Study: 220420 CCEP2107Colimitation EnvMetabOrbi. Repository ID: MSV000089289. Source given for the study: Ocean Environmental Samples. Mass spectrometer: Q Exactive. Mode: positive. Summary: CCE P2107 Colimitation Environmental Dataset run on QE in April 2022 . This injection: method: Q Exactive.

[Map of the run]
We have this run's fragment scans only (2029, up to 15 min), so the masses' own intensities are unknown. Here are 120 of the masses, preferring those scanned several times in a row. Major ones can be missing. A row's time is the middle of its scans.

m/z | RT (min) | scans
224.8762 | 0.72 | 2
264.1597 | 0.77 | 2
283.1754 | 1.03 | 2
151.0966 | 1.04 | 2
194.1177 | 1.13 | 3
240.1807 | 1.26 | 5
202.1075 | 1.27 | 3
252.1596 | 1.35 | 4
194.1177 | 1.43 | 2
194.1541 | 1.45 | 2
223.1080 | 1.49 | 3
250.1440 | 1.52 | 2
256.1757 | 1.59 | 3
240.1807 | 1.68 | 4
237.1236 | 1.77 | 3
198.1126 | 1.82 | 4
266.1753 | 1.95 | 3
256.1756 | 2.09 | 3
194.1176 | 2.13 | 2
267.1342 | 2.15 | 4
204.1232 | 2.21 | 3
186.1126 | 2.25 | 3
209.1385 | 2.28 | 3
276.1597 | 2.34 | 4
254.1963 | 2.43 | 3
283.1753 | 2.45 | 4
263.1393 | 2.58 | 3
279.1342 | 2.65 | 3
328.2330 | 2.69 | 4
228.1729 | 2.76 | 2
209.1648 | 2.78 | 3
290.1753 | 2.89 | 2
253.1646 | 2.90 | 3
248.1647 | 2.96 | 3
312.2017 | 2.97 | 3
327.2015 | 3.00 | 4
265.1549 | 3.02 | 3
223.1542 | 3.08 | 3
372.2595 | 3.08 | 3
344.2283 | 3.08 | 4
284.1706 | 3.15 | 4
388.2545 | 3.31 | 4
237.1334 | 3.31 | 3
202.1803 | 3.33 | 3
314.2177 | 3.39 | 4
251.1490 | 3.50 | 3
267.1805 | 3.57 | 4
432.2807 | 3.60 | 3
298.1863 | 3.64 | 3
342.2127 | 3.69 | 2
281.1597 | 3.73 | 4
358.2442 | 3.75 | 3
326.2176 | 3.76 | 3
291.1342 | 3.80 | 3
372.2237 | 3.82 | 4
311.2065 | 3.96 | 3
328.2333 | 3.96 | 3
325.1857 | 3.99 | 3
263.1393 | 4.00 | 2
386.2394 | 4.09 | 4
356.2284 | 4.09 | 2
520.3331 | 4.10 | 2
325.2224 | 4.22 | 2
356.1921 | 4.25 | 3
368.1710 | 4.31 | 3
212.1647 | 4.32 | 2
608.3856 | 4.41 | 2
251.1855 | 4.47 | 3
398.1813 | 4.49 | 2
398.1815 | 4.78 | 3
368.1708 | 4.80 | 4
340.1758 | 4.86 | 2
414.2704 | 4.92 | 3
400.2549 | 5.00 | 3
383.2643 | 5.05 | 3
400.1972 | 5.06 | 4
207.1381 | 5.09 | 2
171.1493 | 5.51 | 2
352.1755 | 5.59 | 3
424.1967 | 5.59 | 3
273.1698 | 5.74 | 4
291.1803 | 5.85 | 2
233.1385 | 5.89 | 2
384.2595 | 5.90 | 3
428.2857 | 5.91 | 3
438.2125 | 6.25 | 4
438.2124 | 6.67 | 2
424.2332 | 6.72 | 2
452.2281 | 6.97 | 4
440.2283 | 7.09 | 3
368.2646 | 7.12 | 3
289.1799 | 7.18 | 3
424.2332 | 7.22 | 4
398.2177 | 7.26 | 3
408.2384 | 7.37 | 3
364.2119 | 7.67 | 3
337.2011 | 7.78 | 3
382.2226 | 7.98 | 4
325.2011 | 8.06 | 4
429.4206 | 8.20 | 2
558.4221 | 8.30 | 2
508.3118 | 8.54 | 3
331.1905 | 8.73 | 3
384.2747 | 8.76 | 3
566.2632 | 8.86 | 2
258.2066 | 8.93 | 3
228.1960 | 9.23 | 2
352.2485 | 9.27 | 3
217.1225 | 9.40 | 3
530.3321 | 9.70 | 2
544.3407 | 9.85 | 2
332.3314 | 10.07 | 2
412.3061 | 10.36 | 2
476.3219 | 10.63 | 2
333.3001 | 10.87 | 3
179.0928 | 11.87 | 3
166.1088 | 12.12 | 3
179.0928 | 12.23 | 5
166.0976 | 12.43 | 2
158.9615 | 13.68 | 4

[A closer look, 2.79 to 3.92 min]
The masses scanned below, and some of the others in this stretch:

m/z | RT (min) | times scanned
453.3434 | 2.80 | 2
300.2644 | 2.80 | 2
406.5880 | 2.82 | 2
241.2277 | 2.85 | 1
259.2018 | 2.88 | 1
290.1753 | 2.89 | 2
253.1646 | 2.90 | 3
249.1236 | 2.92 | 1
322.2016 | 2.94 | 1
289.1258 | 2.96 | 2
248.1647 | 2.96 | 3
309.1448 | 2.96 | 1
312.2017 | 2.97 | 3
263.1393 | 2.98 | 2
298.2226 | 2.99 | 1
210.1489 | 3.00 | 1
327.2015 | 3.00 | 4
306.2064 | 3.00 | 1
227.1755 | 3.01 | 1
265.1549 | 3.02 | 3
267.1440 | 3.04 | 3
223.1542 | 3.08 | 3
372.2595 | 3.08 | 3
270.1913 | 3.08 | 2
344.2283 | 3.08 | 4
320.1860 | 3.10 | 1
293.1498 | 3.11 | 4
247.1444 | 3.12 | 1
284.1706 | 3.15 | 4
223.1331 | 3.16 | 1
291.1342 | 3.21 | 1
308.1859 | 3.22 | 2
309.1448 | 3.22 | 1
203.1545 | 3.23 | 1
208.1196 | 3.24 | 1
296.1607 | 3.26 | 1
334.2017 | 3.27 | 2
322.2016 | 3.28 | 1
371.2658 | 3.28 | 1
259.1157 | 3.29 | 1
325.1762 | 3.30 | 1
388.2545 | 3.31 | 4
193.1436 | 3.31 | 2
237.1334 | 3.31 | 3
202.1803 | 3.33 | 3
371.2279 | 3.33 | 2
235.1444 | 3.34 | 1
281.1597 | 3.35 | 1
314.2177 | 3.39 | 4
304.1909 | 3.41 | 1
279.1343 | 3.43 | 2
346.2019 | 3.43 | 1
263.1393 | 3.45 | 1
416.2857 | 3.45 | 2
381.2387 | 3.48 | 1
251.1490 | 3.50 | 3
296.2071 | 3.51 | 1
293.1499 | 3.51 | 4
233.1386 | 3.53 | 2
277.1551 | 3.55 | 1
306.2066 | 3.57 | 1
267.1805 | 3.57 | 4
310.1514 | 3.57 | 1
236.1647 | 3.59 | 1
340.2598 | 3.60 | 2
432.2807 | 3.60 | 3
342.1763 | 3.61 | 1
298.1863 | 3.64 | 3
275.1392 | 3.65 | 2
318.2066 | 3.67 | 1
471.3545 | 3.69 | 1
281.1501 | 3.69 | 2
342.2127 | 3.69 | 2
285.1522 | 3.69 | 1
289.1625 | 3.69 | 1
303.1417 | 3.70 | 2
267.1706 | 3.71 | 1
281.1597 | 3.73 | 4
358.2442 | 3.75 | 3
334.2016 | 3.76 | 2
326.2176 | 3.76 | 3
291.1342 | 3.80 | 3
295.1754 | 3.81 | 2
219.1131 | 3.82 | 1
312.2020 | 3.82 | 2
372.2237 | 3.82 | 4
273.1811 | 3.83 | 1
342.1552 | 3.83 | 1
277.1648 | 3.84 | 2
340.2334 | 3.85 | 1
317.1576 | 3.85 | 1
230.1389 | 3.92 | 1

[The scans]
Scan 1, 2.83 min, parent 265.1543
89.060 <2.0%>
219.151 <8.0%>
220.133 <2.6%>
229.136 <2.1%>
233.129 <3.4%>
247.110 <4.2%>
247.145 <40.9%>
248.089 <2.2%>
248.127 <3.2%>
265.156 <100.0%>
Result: Composition C14H21N2O3+; not identified further. Confidence 1.00.
Peak assignments: m/z 220.133 C13H18NO2+ loss of CH3NO; m/z 233.129 C13H17N2O2+ loss of CH4O; m/z 247.145 C14H19N2O2+ loss of H2O; m/z 265.156 C14H21N2O3+ precursor

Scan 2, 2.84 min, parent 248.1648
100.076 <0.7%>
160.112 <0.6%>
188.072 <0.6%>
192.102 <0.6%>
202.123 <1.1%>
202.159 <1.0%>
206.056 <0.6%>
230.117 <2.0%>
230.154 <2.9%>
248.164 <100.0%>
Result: Composition C15H22NO2+; not identified further. Confidence 0.94.
Peak assignments: m/z 100.076 C5H10NO+; m/z 160.112 C11H14N+ loss of C4H8O2; m/z 192.102 C11H14NO2+ loss of C4H8; m/z 202.123 C13H16NO+ loss of C2H6O; m/z 202.159 C14H20N+ loss of CH2O2; m/z 230.154 C15H20NO+ loss of H2O; m/z 248.164 C15H22NO2+ precursor

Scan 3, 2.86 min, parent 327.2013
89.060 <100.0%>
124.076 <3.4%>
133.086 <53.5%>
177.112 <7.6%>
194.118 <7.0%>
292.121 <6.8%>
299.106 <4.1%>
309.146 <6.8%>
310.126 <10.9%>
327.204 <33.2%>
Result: [M+H]+ of C14H30O8; a weak lead is heptaethylene glycol, OCCOCCOCCOCCOCCOCCOCCO or something close to it. Confidence 0.66.
Ranked candidates for C14H30O8 [M+H]+: heptaethylene glycol, OCCOCCOCCOCCOCCOCCOCCO 0.13; something else 0.87
Peak assignments: m/z 89.060 C4H9O2+; m/z 133.086 C6H13O3+; m/z 177.112 C8H17O4+; m/z 327.204 C14H31O8+ precursor

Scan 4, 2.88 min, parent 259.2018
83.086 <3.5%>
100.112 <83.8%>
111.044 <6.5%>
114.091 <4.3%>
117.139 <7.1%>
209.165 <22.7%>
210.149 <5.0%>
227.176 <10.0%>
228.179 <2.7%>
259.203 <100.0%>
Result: Likely formula C13H26N2O3 ([M+H]+, ion C13H27N2O3+). Confidence 0.99. Likely class: Fatty Acyls.
Ranked candidates for C13H26N2O3 [M+H]+: methyl 6-(6-aminohexylamino)-6-oxohexanoate, COC(=O)CCCCC(=O)NCCCCCCN 0.45; 7-(6-aminohexylamino)-7-oxoheptanoic acid, NCCCCCCNC(=O)CCCCCC(=O)O 0.18; something else 0.37
Peak assignments: m/z 83.086 C6H11+; m/z 100.112 C6H14N+; m/z 111.044 C6H7O2+; m/z 114.091 C6H12NO+; m/z 117.139 C6H17N2+; m/z 209.165 C12H21N2O+; m/z 210.149 C12H20NO2+; m/z 227.176 C12H23N2O2+ loss of CH4O; m/z 259.203 C13H27N2O3+ precursor

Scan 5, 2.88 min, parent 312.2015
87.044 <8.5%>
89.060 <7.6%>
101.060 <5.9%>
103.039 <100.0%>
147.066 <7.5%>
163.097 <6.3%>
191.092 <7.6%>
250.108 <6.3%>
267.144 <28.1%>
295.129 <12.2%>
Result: Best ion formula, uncertain: C13H30NO7+. Confidence 0.56.
Peak assignments: m/z 87.044 C4H7O2+; m/z 89.060 C4H9O2+; m/z 101.060 C5H9O2+; m/z 103.039 C4H7O3+; m/z 147.066 C6H11O4+; m/z 163.097 C7H15O4+; m/z 267.144 C11H23O7+ loss of C2H7N

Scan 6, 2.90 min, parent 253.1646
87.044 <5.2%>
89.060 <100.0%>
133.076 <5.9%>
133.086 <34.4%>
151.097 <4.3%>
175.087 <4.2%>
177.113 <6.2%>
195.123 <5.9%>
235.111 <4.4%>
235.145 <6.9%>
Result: Likely formula C11H24O6 ([M+H]+, ion C11H25O6+). Confidence 0.98. Likely class: Organooxygen compounds.
Peak assignments: m/z 87.044 C4H7O2+; m/z 89.060 C4H9O2+; m/z 133.086 C6H13O3+; m/z 151.097 C6H15O4+; m/z 177.113 C8H17O4+ loss of C3H8O2; m/z 195.123 C8H19O5+ loss of C3H6O

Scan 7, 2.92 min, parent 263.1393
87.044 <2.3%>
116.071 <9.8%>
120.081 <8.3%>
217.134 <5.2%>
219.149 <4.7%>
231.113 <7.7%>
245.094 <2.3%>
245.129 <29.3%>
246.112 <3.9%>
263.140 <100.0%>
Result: Composition C14H19N2O3+; not identified further. Confidence 1.00.
Peak assignments: m/z 87.044 C4H7O2+; m/z 116.071 C5H10NO2+; m/z 120.081 C8H10N+; m/z 217.134 C13H17N2O+ loss of CH2O2; m/z 219.149 C13H19N2O+ loss of CO2; m/z 231.113 C13H15N2O2+ loss of CH4O; m/z 245.129 C14H17N2O2+ loss of H2O; m/z 246.112 C14H16NO3+ loss of NH3; m/z 263.140 C14H19N2O3+ precursor

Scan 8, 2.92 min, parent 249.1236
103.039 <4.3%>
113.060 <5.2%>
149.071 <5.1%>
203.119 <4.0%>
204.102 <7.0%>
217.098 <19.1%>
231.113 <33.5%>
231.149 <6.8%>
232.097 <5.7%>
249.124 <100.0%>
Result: Composition C13H17N2O3+; not identified further. Confidence 1.00.
Peak assignments: m/z 103.039 C4H7O3+; m/z 113.060 C6H9O2+; m/z 149.071 C8H9N2O+; m/z 203.119 C12H15N2O+ loss of CH2O2; m/z 204.102 C12H14NO2+ loss of CH3NO; m/z 217.098 C12H13N2O2+ loss of CH4O; m/z 231.113 C13H15N2O2+ loss of H2O; m/z 232.097 C13H14NO3+ loss of NH3; m/z 249.124 C13H17N2O3+ precursor

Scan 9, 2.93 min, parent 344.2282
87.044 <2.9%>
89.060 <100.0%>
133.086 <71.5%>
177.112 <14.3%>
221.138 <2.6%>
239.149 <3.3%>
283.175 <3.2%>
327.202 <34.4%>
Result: Appears at about the same time as scan 3, and the two masses fit one molecule, C14H30O8, as [M+H]+ there and [M+NH4]+ here. Best structure, with high confidence: heptaethylene glycol, OCCOCCOCCOCCOCCOCCOCCO (C14H30O8, [M+NH4]+). Confidence 0.96. Likely class: Organooxygen compounds.
Ranked candidates for C14H30O8 [M+NH4]+: heptaethylene glycol, OCCOCCOCCOCCOCCOCCOCCO 0.96; something else 0.04
Peak assignments: m/z 89.060 C4H9O2+ from *CCOCCO; m/z 133.086 C6H13O3+ from *CCOCCOCCO; m/z 177.112 C8H17O4+ from *CCOCCOCCOCCO; m/z 327.202 C14H31O8+ loss of NH3

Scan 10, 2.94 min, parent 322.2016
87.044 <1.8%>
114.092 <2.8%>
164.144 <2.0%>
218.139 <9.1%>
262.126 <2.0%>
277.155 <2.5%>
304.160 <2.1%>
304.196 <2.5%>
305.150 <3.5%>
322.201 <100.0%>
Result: Composition C18H28NO4+; not identified further. Confidence 0.97.
Peak assignments: m/z 87.044 C4H7O2+; m/z 114.092 C6H12NO+; m/z 164.144 C11H18N+; m/z 218.139 C10H20NO4+; m/z 322.201 C18H28NO4+ precursor

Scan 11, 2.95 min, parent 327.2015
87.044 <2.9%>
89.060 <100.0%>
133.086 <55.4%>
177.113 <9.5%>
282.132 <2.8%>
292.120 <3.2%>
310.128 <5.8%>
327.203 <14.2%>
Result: Comes out with scan 9, and together they fit one molecule, C14H30O8, as [M+NH4]+ there and [M+H]+ here. So this ion is probably C14H31O8+.
Peak assignments: m/z 89.060 C4H9O2+; m/z 133.086 C6H13O3+; m/z 177.113 C8H17O4+; m/z 327.203 C14H31O8+ precursor

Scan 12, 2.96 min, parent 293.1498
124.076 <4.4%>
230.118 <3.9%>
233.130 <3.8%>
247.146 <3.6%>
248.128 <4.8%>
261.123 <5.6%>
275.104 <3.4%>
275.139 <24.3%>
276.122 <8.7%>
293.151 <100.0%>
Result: Composition C15H21N2O4+; not identified further. Confidence 1.00.
Ranked candidates for C15H20N2O4 [M+H]+: Bripiodionen, CC(C)C1OC(=C2C(=O)C(CC(N)=O)N=C2O)C=CC1C 0.08; Epiderstatin, CC1CC(C)C(O)=NC1=CC(=O)CC1CC(=O)N=C(O)C1 0.04; something else 0.88
Peak assignments: m/z 124.076 C7H10NO+; m/z 230.118 C14H16NO2+ loss of CH5NO2; m/z 248.128 C14H18NO3+ loss of CH3NO; m/z 261.123 C14H17N2O3+ loss of CH4O; m/z 275.139 C15H19N2O3+ loss of H2O; m/z 293.151 C15H21N2O4+ precursor

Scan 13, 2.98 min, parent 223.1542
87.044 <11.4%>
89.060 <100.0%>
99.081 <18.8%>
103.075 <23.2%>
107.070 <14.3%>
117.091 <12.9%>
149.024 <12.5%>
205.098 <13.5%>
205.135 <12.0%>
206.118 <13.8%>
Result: Fragments with one fitting formula: 117.091 C6H13O2+, 107.070 C4H11O3+, 103.075 C5H11O2+, 89.060 C4H9O2+. Formula candidates: C10H23O5+, score 0.33. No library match.

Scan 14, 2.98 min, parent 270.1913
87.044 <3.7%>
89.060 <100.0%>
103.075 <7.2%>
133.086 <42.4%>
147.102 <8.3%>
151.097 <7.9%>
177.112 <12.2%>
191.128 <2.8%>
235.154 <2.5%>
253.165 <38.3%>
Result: Likely formula C11H24O6 ([M+NH4]+, ion C11H28NO6+). Confidence 0.98.
Ranked candidates for C11H24O6 [M+NH4]+: CC(CO)OCCOCCOCCOCCO (in silico) 0.10; CC(O)COCCOCCOCCOCCO 0.10; 2,5,8,11,14-Pentaoxahexadecan-16-ol, COCCOCCOCCOCCOCCO 0.07; something else 0.73
Peak assignments: m/z 89.060 C4H9O2+; m/z 103.075 C5H11O2+; m/z 133.086 C6H13O3+; m/z 147.102 C7H15O3+; m/z 151.097 C6H15O4+; m/z 177.112 C8H17O4+; m/z 253.165 C11H25O6+ loss of NH3

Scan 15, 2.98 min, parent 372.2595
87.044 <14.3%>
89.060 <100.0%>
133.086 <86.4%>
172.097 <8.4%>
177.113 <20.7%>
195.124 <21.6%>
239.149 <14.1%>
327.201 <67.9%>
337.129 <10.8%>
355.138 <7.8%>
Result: Likely formula C16H34O8 ([M+NH4]+, ion C16H38NO8+). Confidence 0.93.
Ranked candidates for C16H34O8 [M+NH4]+: CCOCCOCCOCCOCCOCCOCCOCCO 0.20; something else 0.80
Peak assignments: m/z 87.044 C4H7O2+; m/z 89.060 C4H9O2+; m/z 133.086 C6H13O3+; m/z 172.097 C8H14NO3+; m/z 177.113 C8H17O4+; m/z 195.124 C8H19O5+; m/z 239.149 C10H23O6+; m/z 327.201 C14H31O8+ loss of C2H7N

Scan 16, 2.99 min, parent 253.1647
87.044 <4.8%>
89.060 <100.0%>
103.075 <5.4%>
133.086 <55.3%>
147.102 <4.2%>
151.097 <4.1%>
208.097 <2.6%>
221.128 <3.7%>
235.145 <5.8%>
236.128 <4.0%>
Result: Likely formula C11H24O6 ([M+H]+, ion C11H25O6+). Confidence 0.98.
Peak assignments: m/z 87.044 C4H7O2+; m/z 89.060 C4H9O2+; m/z 103.075 C5H11O2+; m/z 133.086 C6H13O3+; m/z 147.102 C7H15O3+; m/z 151.097 C6H15O4+

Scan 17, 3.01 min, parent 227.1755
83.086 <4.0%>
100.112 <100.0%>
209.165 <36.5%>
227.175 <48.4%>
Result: Composition C12H23N2O2+; not identified further. Confidence 1.00.
Peak assignments: m/z 83.086 C6H11+; m/z 100.112 C6H14N+; m/z 209.165 C12H21N2O+ loss of H2O; m/z 227.175 C12H23N2O2+ precursor

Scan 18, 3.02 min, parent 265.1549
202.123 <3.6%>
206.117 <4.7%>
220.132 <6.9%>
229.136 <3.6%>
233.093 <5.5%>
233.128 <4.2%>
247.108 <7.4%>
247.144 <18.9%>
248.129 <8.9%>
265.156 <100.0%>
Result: Composition C14H21N2O3+; not identified further. Confidence 0.99.
Peak assignments: m/z 202.123 C13H16NO+ loss of CH5NO2; m/z 206.117 C12H16NO2+ loss of C2H5NO; m/z 233.128 C13H17N2O2+ loss of CH4O; m/z 247.144 C14H19N2O2+ loss of H2O; m/z 248.129 C14H18NO3+ loss of NH3; m/z 265.156 C14H21N2O3+ precursor

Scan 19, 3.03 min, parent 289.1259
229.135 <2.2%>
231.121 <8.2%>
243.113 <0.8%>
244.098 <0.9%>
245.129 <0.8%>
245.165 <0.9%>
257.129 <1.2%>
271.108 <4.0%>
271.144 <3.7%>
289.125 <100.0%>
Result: Composition C11H22NaO7+; not identified further. Another ion of the same compound would help confirm this.

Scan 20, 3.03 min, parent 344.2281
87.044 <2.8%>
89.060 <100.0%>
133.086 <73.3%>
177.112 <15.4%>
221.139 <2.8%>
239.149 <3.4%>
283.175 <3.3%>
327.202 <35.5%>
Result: Appears at about the same time as scan 3, and the two masses fit one molecule, C14H30O8, as [M+H]+ there and [M+NH4]+ here. Best structure, with high confidence: heptaethylene glycol, OCCOCCOCCOCCOCCOCCOCCO (C14H30O8, [M+NH4]+). Confidence 0.96. Likely class: Organooxygen compounds.
Ranked candidates for C14H30O8 [M+NH4]+: heptaethylene glycol, OCCOCCOCCOCCOCCOCCOCCO 0.96; something else 0.04
Peak assignments: m/z 89.060 C4H9O2+ from *CCOCCO; m/z 133.086 C6H13O3+ from *CCOCCOCCO; m/z 177.112 C8H17O4+ from *CCOCCOCCOCCO; m/z 327.202 C14H31O8+ loss of NH3

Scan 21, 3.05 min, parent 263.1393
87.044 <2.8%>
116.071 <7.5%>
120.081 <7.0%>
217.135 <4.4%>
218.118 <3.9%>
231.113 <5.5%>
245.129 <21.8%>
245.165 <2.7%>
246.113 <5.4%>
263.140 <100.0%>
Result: Composition C14H19N2O3+; not identified further. Confidence 1.00.
Peak assignments: m/z 87.044 C4H7O2+; m/z 116.071 C5H10NO2+; m/z 120.081 C8H10N+; m/z 218.118 C13H16NO2+ loss of CH3NO; m/z 231.113 C13H15N2O2+ loss of CH4O; m/z 245.129 C14H17N2O2+ loss of H2O; m/z 246.113 C14H16NO3+ loss of NH3; m/z 263.140 C14H19N2O3+ precursor

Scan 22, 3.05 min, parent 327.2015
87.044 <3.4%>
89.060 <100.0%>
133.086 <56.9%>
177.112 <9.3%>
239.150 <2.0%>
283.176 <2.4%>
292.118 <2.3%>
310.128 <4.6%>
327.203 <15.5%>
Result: Appears at about the same time as scan 9, and the two masses fit one molecule, C14H30O8, as [M+NH4]+ there and [M+H]+ here. That would make the ion C14H31O8+.
Peak assignments: m/z 89.060 C4H9O2+; m/z 133.086 C6H13O3+; m/z 177.112 C8H17O4+; m/z 327.203 C14H31O8+ precursor

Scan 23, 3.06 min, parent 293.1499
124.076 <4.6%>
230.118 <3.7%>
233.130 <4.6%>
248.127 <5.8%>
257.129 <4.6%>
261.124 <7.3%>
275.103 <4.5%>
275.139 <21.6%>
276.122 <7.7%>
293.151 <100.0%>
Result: Composition C15H21N2O4+; not identified further. Confidence 1.00.
Ranked candidates for C15H20N2O4 [M+H]+: Bripiodionen, CC(C)C1OC(=C2C(=O)C(CC(N)=O)N=C2O)C=CC1C 0.08; Epiderstatin, CC1CC(C)C(O)=NC1=CC(=O)CC1CC(=O)N=C(O)C1 0.04; something else 0.88
Peak assignments: m/z 124.076 C7H10NO+; m/z 230.118 C14H16NO2+ loss of CH5NO2; m/z 257.129 C15H17N2O2+ loss of 2 H2O; m/z 261.124 C14H17N2O3+ loss of CH4O; m/z 275.139 C15H19N2O3+ loss of H2O; m/z 293.151 C15H21N2O4+ precursor

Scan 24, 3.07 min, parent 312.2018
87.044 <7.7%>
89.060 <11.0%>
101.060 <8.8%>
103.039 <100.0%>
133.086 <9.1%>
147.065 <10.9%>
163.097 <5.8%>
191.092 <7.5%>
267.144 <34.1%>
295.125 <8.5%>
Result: Best ion formula, uncertain: C13H30NO7+. Confidence 0.56.
Peak assignments: m/z 87.044 C4H7O2+; m/z 89.060 C4H9O2+; m/z 101.060 C5H9O2+; m/z 103.039 C4H7O3+; m/z 133.086 C6H13O3+; m/z 147.065 C6H11O4+; m/z 163.097 C7H15O4+; m/z 267.144 C11H23O7+ loss of C2H7N

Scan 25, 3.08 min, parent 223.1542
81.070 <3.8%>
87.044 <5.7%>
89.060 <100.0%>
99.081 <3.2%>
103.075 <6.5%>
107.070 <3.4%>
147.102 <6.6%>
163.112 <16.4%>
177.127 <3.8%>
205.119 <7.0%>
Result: Likely formula C10H22O5 ([M+H]+, ion C10H23O5+). Confidence 0.99.
Ranked candidates for C10H22O5 [M+H]+: CC(O)COC(C)COCCOCCO (in silico) 0.08; 2-[2-[2-(2-hydroxyethoxy)ethoxy]propoxy]propan-1-ol, CC(CO)OCC(C)OCCOCCO 0.05; CC(O)COCC(C)OCCOCCO (in silico) 0.04; something else 0.83
Peak assignments: m/z 87.044 C4H7O2+; m/z 89.060 C4H9O2+; m/z 103.075 C5H11O2+; m/z 147.102 C7H15O3+ loss of C3H8O2

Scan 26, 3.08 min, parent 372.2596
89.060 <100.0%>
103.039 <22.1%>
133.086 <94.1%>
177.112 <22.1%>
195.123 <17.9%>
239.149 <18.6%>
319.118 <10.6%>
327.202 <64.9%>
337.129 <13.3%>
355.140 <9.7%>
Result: Likely formula C16H34O8 ([M+NH4]+, ion C16H38NO8+). Confidence 0.93.
Ranked candidates for C16H34O8 [M+NH4]+: CCOCCOCCOCCOCCOCCOCCOCCO 0.20; something else 0.80
Peak assignments: m/z 89.060 C4H9O2+; m/z 103.039 C4H7O3+; m/z 133.086 C6H13O3+; m/z 177.112 C8H17O4+; m/z 195.123 C8H19O5+; m/z 239.149 C10H23O6+; m/z 327.202 C14H31O8+ loss of C2H7N

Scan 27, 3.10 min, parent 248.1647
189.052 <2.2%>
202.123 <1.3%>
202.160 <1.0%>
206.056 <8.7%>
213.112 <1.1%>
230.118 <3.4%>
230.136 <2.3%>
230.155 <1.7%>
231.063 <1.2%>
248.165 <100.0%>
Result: Best ion formula, uncertain: C15H22NO2+.

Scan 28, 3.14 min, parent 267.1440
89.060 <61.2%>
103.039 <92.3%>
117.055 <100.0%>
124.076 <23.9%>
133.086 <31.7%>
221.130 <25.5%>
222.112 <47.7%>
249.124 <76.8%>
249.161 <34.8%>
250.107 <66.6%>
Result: Fragments with one fitting formula: 133.086 C6H13O3+, 124.076 C7H10NO+, 117.055 C5H9O3+, 103.039 C4H7O3+, 89.060 C4H9O2+. Formula: undetermined. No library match.

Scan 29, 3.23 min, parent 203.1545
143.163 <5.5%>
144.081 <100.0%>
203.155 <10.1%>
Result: Likely formula C13H18N2 ([M+H]+, ion C13H19N2+). Confidence 0.78.
Peak assignments: m/z 144.081 C10H10N+ loss of C3H9N; m/z 203.155 C13H19N2+ precursor

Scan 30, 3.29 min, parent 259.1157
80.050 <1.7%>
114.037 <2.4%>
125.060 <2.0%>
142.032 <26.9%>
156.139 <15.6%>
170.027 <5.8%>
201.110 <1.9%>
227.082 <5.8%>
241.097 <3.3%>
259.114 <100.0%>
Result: Composition C10H20NaO6+; not identified further. Another ion of the same compound would help confirm this.

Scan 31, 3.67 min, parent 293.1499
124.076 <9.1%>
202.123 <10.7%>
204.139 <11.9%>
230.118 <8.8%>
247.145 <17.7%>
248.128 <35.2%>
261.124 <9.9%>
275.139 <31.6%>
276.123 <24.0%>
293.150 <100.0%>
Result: Composition C15H21N2O4+; not identified further. Confidence 1.00.
Ranked candidates for C15H20N2O4 [M+H]+: Bripiodionen, CC(C)C1OC(=C2C(=O)C(CC(N)=O)N=C2O)C=CC1C 0.08; Epiderstatin, CC1CC(C)C(O)=NC1=CC(=O)CC1CC(=O)N=C(O)C1 0.04; something else 0.88
Peak assignments: m/z 124.076 C7H10NO+; m/z 202.123 C13H16NO+ loss of C2H5NO3; m/z 204.139 C13H18NO+ loss of C2H3NO3; m/z 230.118 C14H16NO2+ loss of CH5NO2; m/z 247.145 C14H19N2O2+ loss of CH2O2; m/z 248.128 C14H18NO3+ loss of CH3NO; m/z 261.124 C14H17N2O3+ loss of CH4O; m/z 275.139 C15H19N2O3+ loss of H2O; m/z 276.123 C15H18NO4+ loss of NH3; m/z 293.150 C15H21N2O4+ precursor

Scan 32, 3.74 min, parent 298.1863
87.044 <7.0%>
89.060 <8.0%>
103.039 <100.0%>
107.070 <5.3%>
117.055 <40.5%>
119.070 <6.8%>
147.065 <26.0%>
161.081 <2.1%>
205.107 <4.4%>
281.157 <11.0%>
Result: Likely formula C12H24O7 ([M+NH4]+, ion C12H28NO7+). Confidence 0.95.
Ranked candidates for C12H24O7 [M+NH4]+: COCCOCCOCCOCCOCC(=O)OC 0.25; COCCOCCOCCOCC(=O)OCCOC (in silico) 0.07; something else 0.68
Peak assignments: m/z 87.044 C4H7O2+; m/z 89.060 C4H9O2+; m/z 103.039 C4H7O3+; m/z 107.070 C4H11O3+; m/z 117.055 C5H9O3+; m/z 119.070 C5H11O3+; m/z 147.065 C6H11O4+; m/z 205.107 C9H17O5+

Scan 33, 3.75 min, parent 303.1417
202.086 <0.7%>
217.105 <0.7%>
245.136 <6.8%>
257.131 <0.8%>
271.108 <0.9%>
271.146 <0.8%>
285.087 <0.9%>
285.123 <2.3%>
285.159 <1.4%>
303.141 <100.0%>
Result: Elutes with scan 32, and together they fit one molecule, C12H24O7, as [M+NH4]+ there and [M+Na]+ here. The ion is then C12H24NaO7+.

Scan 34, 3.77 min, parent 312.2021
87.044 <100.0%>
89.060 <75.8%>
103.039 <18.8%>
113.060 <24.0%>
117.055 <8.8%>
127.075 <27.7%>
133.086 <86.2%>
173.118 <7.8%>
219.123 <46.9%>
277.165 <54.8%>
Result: Likely formula C13H26O7 ([M+NH4]+, ion C13H30NO7+). Confidence 0.98.
Peak assignments: m/z 87.044 C4H7O2+; m/z 89.060 C4H9O2+; m/z 103.039 C4H7O3+; m/z 113.060 C6H9O2+; m/z 117.055 C5H9O3+; m/z 127.075 C7H11O2+; m/z 133.086 C6H13O3+; m/z 219.123 C10H19O5+; m/z 277.165 C13H25O6+ loss of H2O + NH3

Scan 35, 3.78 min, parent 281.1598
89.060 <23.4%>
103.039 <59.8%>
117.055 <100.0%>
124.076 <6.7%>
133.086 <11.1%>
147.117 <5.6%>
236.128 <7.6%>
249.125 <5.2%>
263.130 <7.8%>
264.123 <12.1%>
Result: Likely formula C12H24O7 ([M+H]+, ion C12H25O7+). Confidence 0.98.
Peak assignments: m/z 89.060 C4H9O2+; m/z 103.039 C4H7O3+; m/z 117.055 C5H9O3+; m/z 133.086 C6H13O3+; m/z 147.117 C11H15+

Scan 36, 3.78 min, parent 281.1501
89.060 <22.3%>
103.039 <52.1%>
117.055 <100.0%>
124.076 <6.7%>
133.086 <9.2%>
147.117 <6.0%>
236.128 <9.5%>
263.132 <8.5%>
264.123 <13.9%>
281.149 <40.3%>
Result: Best ion formula, uncertain: C14H21N2O4+. Confidence 0.90.
Peak assignments: m/z 103.039 C4H7O3+; m/z 117.055 C5H9O3+; m/z 124.076 C7H10NO+; m/z 147.117 C11H15+; m/z 236.128 C13H18NO3+ loss of CH3NO; m/z 264.123 C14H18NO4+ loss of NH3; m/z 281.149 C14H21N2O4+ precursor

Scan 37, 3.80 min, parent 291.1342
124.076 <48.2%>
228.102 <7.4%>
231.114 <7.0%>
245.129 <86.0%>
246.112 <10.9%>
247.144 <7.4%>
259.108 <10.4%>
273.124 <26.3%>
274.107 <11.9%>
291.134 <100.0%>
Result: Composition C15H19N2O4+; not identified further. Confidence 1.00.
Peak assignments: m/z 124.076 C7H10NO+; m/z 228.102 C14H14NO2+ loss of CH5NO2; m/z 231.114 C13H15N2O2+ loss of C2H4O2; m/z 245.129 C14H17N2O2+ loss of CH2O2; m/z 246.112 C14H16NO3+ loss of CH3NO; m/z 247.144 C14H19N2O2+ loss of CO2; m/z 259.108 C14H15N2O3+ loss of CH4O; m/z 273.124 C15H17N2O3+ loss of H2O; m/z 274.107 C15H16NO4+ loss of NH3; m/z 291.134 C15H19N2O4+ precursor

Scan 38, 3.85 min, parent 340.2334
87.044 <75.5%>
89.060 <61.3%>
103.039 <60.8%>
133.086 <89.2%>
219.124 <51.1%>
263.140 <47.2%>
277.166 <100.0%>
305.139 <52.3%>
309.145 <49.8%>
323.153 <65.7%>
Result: Best ion formula, uncertain: C15H34NO7+.

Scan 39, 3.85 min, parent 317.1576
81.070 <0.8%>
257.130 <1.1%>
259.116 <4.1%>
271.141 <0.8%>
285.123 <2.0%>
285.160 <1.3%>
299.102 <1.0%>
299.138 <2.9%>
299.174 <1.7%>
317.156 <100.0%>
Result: Appears at about the same time as scan 34, and the two masses fit one molecule, C13H26O7, as [M+NH4]+ there and [M+Na]+ here. So this ion is probably C13H26NaO7+.

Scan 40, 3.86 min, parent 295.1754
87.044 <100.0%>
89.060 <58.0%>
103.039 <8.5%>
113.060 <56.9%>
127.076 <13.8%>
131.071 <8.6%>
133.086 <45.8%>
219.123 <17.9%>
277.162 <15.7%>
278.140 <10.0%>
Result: Comes out with scan 34, and the two masses fit one molecule, C13H26O7, as [M+NH4]+ there and [M+H]+ here. So this ion is probably C13H27O7+.
Peak assignments: m/z 87.044 C4H7O2+; m/z 89.060 C4H9O2+; m/z 103.039 C4H7O3+; m/z 113.060 C6H9O2+; m/z 127.076 C7H11O2+; m/z 131.071 C6H11O3+; m/z 133.086 C6H13O3+; m/z 219.123 C10H19O5+ loss of C3H8O2

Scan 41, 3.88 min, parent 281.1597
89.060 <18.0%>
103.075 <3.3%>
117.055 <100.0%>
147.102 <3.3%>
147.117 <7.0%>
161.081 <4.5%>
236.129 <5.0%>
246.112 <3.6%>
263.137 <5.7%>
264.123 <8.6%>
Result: Likely formula C12H24O7 ([M+H]+, ion C12H25O7+). Confidence 0.98.
Ranked candidates for C12H24O7 [M+H]+: COCCOCCOCCOCCOCC(=O)OC 0.12; COCCOCCOCCOCCOC(=O)COC 0.06; something else 0.82
Peak assignments: m/z 89.060 C4H9O2+; m/z 117.055 C5H9O3+; m/z 147.117 C11H15+; m/z 161.081 C7H13O4+

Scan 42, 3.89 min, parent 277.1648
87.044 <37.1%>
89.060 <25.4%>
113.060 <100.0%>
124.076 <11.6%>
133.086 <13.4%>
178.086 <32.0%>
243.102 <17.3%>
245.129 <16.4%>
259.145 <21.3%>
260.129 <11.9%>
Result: Elutes with scan 34, and the two masses fit one molecule, C13H26O7, as [M+NH4]+ there and [M+H-H2O]+ here. Going by this scan only: Fragments with one fitting formula: 133.086 C6H13O3+, 124.076 C7H10NO+, 113.060 C6H9O2+, 89.060 C4H9O2+, 87.044 C4H7O2+. Formula: undetermined. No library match.

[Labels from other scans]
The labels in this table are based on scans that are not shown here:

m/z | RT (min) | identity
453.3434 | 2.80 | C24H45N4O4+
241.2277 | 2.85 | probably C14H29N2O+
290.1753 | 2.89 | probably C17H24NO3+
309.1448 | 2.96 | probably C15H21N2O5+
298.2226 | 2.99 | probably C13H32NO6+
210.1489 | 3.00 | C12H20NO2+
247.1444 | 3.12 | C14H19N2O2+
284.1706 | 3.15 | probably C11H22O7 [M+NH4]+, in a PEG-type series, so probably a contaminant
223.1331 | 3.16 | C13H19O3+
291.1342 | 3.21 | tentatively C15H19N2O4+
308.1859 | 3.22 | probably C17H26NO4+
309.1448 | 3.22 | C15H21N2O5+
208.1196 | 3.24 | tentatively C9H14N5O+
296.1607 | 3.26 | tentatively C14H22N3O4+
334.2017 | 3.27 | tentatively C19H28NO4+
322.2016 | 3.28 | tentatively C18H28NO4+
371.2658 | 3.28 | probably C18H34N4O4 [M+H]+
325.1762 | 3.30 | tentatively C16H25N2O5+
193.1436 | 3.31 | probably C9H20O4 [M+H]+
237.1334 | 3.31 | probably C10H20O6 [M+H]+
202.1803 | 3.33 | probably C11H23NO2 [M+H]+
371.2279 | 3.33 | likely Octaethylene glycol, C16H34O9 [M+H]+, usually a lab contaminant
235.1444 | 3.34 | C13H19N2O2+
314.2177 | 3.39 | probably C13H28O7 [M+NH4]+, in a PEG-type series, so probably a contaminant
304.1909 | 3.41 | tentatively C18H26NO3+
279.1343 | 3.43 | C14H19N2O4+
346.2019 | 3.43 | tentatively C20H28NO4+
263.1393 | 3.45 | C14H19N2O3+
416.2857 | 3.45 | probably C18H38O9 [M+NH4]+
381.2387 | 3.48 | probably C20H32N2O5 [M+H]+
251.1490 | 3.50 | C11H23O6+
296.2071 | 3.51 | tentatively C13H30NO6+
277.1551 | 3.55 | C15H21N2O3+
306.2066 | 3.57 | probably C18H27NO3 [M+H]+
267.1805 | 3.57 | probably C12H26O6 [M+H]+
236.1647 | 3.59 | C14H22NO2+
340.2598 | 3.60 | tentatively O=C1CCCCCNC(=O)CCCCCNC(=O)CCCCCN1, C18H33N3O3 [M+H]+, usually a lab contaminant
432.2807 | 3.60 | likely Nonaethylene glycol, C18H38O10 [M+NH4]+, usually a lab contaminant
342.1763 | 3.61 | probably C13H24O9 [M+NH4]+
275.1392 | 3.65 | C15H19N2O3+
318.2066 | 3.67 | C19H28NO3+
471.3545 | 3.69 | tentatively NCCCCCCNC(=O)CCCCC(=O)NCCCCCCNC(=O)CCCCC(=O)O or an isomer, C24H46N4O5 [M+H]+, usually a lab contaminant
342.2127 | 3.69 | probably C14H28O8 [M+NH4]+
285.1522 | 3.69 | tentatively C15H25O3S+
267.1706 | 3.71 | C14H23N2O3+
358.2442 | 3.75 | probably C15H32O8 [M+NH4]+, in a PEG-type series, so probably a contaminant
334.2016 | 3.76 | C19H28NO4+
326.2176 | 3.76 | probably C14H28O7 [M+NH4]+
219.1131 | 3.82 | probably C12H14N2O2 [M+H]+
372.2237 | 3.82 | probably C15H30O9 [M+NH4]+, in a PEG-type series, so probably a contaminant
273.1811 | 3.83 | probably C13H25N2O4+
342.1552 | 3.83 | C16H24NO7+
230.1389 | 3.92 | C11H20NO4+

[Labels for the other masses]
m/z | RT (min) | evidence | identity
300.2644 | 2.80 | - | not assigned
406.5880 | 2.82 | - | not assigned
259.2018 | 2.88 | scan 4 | probably C13H26N2O3 [M+H]+
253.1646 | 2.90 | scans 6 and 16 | probably C11H24O6 [M+H]+
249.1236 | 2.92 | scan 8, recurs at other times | C13H17N2O3+ (perhaps background, or a peak's tail)
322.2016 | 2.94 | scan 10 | C18H28NO4+
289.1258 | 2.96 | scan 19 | probably C11H22NaO7+
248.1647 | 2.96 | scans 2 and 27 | C15H22NO2+
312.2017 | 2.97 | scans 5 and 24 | tentatively C13H30NO7+
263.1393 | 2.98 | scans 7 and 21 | C14H19N2O3+
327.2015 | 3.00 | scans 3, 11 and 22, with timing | probably [M+H]+ of the molecule that gives 344.2283 (heptaethylene glycol), usually a lab contaminant
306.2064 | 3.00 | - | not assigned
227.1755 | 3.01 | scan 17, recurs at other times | C12H23N2O2+ (perhaps background, or a peak's tail)
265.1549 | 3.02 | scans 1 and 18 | C14H21N2O3+
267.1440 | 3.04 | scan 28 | not assigned
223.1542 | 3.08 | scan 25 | probably C10H22O5 [M+H]+
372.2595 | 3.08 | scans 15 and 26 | probably C16H34O8 [M+NH4]+
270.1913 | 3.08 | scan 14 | probably C11H24O6 [M+NH4]+, in a PEG-type series, so probably a contaminant
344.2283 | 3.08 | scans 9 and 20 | heptaethylene glycol, C14H30O8 [M+NH4]+, usually a lab contaminant
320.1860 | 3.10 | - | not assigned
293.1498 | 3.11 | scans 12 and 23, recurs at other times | C15H21N2O4+ (perhaps background, or a peak's tail)
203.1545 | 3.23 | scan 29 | probably C13H18N2 [M+H]+
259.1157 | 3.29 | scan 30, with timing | probably [M+Na]+ of the molecule that gives 237.1334 (C10H20O6)
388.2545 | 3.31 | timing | probably [M+NH4]+ of the molecule that gives 371.2279 (likely Octaethylene glycol), usually a lab contaminant
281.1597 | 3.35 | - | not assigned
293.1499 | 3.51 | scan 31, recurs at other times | C15H21N2O4+ (perhaps background, or a peak's tail)
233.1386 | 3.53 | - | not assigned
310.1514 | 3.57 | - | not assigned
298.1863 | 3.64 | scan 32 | probably C12H24O7 [M+NH4]+
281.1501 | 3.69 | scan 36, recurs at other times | tentatively C14H21N2O4+ (perhaps background, or a peak's tail)
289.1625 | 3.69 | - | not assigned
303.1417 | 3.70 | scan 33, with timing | probably [M+Na]+ of the molecule that gives 281.1597 (C12H24O7)
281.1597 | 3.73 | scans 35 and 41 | probably C12H24O7 [M+H]+
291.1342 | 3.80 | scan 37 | C15H19N2O4+
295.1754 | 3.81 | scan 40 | probably C13H26O7 [M+H]+
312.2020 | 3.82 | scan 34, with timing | probably [M+NH4]+ of the molecule that gives 295.1754 (C13H26O7)
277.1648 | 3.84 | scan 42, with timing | probably [M+H-H2O]+ of the molecule that gives 295.1754 (C13H26O7)
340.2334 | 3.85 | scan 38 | tentatively C15H34NO7+
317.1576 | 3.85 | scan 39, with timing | probably [M+Na]+ of the molecule that gives 295.1754 (C13H26O7)

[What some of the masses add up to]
- At 3.08 min, 2 masses probably come from one molecule, heptaethylene glycol (C14H30O8), usually a lab contaminant: 344.2283 [M+NH4]+ and 327.2015 [M+H]+.
- At 3.31 min, 2 masses probably come from one molecule, C10H20O6: 237.1334 [M+H]+ and 259.1157 [M+Na]+.
- At 3.33 min, 2 masses probably come from one molecule, likely Octaethylene glycol (C16H34O9), usually a lab contaminant: 371.2279 [M+H]+ and 388.2545 [M+NH4]+.
- At 3.73 min, 2 masses probably come from one molecule, C12H24O7: 281.1597 [M+H]+ and 303.1417 [M+Na]+.
- At 3.81 min, 4 masses probably come from one molecule, C13H26O7: 295.1754 [M+H]+, 317.1576 [M+Na]+, 312.2020 [M+NH4]+ and 277.1648 [M+H-H2O]+.